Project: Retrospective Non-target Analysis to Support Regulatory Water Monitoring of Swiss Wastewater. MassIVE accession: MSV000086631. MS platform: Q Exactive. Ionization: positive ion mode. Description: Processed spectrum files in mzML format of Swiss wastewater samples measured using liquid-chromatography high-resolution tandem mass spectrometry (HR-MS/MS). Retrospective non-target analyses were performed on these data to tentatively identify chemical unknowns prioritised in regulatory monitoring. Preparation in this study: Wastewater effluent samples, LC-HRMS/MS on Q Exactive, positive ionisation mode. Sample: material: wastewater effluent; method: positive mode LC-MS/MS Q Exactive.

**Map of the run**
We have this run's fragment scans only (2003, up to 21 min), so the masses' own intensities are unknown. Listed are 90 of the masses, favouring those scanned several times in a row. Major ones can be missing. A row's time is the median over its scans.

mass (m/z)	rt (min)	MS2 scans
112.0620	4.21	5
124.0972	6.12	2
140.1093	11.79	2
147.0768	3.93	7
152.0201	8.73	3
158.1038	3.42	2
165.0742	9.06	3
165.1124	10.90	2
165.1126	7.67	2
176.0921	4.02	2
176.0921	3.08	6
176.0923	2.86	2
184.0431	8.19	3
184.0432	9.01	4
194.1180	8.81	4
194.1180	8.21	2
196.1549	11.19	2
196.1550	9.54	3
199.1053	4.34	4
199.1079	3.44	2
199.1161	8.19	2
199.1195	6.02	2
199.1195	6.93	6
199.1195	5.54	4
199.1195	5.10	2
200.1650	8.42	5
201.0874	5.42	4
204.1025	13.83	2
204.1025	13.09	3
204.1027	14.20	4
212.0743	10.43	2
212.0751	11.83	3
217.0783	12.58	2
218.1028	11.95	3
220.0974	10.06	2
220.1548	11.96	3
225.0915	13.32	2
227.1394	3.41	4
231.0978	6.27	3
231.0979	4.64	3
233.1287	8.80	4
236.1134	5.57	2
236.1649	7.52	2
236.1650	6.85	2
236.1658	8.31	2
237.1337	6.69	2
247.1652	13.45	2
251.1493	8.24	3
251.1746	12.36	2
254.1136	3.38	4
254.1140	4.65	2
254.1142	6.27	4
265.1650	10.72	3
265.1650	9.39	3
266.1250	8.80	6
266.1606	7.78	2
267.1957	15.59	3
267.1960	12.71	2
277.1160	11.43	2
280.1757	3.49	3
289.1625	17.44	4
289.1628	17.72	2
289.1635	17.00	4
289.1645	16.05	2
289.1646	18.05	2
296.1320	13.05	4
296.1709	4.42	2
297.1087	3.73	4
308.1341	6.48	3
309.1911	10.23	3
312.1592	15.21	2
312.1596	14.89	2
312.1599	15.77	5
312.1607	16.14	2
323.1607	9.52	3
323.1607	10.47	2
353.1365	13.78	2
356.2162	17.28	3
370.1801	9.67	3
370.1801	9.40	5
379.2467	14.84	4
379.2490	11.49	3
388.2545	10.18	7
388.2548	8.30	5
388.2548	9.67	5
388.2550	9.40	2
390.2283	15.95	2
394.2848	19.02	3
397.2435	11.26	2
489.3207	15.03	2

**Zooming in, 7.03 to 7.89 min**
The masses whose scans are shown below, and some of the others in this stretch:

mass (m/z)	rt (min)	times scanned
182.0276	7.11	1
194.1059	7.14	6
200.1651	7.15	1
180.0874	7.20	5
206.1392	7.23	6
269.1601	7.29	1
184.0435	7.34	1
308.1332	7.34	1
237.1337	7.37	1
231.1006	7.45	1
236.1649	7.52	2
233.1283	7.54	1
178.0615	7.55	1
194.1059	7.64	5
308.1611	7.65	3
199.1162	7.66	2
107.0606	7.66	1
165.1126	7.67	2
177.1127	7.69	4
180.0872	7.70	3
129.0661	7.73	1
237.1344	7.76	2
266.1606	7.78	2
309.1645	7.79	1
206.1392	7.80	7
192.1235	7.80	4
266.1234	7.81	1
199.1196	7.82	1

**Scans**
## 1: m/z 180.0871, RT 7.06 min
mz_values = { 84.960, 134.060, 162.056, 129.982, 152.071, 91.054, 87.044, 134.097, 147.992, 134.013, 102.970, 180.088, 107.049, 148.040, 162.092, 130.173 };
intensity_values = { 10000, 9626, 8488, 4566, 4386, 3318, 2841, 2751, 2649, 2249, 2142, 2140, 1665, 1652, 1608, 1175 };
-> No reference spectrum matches. No formula scored well. By mass alone: 87.044 C4H7O2+.

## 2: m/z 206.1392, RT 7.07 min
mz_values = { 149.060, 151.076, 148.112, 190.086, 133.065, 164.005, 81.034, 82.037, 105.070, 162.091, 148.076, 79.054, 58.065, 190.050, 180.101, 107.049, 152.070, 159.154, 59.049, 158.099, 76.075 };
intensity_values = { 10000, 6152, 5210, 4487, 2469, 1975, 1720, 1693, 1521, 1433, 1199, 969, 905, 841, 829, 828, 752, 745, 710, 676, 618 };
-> Ion formula probably C9H20NO4+. The call may need more than this one scan. Some main peaks are unassigned, so the spectrum may be mixed.

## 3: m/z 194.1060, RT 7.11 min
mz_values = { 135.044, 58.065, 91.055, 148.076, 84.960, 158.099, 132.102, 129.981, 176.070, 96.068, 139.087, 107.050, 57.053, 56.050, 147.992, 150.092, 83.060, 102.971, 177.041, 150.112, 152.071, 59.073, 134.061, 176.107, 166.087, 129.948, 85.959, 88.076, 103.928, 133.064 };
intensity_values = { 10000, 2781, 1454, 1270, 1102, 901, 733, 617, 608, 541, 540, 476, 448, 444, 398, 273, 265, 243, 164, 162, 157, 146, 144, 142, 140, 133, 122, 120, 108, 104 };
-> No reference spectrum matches. No formula scored well. By mass alone: 139.087 C7H11N2O+, 58.065 C3H8N+.

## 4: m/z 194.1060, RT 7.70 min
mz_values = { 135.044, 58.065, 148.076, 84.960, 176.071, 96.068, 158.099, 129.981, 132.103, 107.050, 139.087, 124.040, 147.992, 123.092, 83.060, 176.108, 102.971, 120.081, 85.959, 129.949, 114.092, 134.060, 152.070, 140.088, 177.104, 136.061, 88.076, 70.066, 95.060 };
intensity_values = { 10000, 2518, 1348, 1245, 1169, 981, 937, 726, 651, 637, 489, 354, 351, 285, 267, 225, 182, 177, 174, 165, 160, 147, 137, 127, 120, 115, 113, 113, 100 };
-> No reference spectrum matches. No formula scored well. By mass alone: 58.065 C3H8N+.

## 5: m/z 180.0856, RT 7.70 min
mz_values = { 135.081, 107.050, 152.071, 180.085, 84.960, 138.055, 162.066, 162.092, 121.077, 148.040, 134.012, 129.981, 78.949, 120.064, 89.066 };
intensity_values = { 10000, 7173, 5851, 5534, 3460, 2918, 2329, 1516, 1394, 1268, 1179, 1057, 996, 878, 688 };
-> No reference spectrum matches. No formula scored well.

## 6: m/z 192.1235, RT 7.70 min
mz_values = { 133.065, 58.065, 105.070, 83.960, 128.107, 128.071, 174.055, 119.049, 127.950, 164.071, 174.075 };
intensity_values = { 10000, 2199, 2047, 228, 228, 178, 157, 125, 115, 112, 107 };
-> Ion formula probably C8H18NO4+. The call may need more than this one scan.

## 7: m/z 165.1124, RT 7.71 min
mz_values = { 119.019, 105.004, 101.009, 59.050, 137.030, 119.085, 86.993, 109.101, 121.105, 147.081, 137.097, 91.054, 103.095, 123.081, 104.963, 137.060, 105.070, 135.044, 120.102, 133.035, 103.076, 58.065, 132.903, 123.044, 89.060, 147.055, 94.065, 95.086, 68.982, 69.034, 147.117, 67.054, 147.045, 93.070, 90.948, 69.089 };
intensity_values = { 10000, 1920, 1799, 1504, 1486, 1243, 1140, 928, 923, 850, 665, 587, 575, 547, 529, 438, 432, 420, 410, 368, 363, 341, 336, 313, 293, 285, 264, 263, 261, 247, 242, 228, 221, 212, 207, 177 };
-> Ion formula probably C7H17O4+. The call may need more than this one scan. Some main peaks are unassigned, so the spectrum may be mixed.

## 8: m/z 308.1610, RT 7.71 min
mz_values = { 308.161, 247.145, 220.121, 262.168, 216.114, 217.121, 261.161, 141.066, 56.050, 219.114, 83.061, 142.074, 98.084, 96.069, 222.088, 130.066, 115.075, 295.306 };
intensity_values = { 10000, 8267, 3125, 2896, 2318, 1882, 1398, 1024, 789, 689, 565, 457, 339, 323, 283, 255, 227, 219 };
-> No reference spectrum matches. No formula scored well. By mass alone: 141.066 C6H9N2O2+, 83.061 C4H7N2+, 56.050 C3H6N+.

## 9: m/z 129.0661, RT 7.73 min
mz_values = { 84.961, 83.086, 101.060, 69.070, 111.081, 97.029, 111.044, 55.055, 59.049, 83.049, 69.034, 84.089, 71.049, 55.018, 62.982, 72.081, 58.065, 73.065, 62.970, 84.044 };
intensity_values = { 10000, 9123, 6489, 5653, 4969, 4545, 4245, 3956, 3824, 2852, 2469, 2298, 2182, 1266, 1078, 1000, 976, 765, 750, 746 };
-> The ion is C5H9N2O2+.

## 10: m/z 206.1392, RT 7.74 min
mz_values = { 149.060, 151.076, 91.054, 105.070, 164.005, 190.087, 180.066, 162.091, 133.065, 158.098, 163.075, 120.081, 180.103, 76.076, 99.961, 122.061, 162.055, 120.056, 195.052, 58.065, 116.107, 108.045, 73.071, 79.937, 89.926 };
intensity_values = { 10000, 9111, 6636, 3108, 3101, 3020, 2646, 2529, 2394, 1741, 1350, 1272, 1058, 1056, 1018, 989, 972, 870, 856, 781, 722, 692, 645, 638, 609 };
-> Ion formula probably C9H20NO4+. The call may need more than this one scan. Some main peaks are unassigned, so the spectrum may be mixed.

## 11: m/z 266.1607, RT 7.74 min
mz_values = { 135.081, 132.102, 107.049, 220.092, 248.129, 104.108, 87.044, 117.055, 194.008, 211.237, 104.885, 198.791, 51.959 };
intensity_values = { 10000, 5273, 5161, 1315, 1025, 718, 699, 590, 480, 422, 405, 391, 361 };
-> The ion is C11H24NO6+. A better scan would help confirm this.
Assigned peaks: 87.044 = C4H7O2+; 107.049 = C7H7O+; 117.055 = C5H9O3+; 135.081 = C9H11O+

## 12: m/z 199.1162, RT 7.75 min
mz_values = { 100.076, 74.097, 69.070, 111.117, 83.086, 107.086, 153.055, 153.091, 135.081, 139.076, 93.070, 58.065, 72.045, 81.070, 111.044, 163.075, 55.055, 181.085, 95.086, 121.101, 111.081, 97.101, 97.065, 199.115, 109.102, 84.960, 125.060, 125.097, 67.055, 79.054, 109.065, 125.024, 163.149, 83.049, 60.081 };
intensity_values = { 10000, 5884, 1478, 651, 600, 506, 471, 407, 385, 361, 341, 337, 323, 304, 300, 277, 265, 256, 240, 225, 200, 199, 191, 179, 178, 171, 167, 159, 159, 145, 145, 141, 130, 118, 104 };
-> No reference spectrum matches. No formula scored well. By mass alone: 111.117 C8H15+, 107.086 C8H11+, 100.076 C5H10NO+, 83.086 C6H11+, 74.097 C4H12N+, 69.070 C5H9+.

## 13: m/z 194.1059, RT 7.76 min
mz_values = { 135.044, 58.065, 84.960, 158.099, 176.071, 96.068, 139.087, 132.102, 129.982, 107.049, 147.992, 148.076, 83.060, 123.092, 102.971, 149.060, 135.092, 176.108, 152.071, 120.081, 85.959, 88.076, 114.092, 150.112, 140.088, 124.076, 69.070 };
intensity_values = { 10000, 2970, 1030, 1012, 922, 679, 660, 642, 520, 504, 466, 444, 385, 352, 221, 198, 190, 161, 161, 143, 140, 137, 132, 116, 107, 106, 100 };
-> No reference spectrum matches. No formula scored well. By mass alone: 139.087 C7H11N2O+, 58.065 C3H8N+.

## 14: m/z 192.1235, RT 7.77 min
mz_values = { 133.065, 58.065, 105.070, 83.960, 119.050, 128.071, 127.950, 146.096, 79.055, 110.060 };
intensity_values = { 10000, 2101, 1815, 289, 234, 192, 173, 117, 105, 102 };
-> Ion formula probably C8H18NO4+. The call may need more than this one scan.

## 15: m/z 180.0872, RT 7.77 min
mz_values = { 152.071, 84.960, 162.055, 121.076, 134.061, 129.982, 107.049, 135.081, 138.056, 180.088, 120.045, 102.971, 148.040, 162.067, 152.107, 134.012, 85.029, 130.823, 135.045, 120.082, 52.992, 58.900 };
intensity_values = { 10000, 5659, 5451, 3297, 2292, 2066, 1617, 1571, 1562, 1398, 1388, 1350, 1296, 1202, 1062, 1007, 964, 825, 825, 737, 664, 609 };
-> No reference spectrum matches. No formula scored well.

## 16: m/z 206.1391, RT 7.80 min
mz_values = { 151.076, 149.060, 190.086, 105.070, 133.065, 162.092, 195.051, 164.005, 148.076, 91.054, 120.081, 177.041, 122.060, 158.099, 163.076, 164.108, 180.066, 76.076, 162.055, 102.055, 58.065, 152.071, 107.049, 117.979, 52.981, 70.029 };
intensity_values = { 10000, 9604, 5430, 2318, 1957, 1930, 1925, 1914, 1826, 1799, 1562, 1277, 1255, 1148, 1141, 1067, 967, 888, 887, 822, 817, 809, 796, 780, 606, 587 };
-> Ion formula probably C9H20NO4+. The call may need more than this one scan. Some main peaks are unassigned, so the spectrum may be mixed.

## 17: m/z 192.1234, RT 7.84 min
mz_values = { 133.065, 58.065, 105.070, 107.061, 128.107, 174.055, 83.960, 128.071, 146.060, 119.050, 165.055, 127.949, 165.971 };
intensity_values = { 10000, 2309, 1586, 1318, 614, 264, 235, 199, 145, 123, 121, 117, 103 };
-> Ion formula probably C8H18NO4+. The call may need more than this one scan.

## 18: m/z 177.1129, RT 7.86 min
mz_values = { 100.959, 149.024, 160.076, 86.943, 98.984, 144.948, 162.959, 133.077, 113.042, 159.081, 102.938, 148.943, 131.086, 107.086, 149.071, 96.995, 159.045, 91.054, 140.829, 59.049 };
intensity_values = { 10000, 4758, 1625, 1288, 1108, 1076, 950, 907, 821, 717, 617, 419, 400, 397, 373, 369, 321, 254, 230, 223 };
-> The ion is C8H17O4+. A better scan would help confirm this.

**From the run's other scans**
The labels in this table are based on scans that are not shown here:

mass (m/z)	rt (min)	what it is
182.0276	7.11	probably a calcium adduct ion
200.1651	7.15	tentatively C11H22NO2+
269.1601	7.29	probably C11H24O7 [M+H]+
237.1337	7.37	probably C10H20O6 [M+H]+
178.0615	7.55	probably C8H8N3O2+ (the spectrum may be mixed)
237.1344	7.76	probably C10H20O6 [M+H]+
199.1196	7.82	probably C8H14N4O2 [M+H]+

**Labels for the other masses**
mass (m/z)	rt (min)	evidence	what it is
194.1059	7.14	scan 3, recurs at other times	not assigned (perhaps background, or a peak's tail)
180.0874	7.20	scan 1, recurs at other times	not assigned (perhaps background, or a peak's tail)
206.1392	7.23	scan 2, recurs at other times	tentatively C9H20NO4+ (the spectrum may be mixed) (perhaps background, or a peak's tail)
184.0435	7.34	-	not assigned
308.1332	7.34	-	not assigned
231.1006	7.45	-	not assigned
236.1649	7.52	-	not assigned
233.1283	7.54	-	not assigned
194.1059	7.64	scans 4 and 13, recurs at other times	not assigned (perhaps background, or a peak's tail)
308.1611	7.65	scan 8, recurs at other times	not assigned (perhaps background, or a peak's tail)
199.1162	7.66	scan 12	not assigned
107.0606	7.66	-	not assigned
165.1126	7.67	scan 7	tentatively C7H17O4+ (the spectrum may be mixed)
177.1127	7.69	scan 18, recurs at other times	probably C8H17O4+ (perhaps background, or a peak's tail)
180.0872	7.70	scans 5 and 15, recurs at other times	not assigned (perhaps background, or a peak's tail)
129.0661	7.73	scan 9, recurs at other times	probably C5H9N2O2+ (perhaps background, or a peak's tail)
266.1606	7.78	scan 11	probably C11H24NO6+
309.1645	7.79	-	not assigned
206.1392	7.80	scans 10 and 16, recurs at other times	tentatively C9H20NO4+ (the spectrum may be mixed) (perhaps background, or a peak's tail)
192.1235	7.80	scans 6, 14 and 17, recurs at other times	tentatively C8H18NO4+ (perhaps background, or a peak's tail)
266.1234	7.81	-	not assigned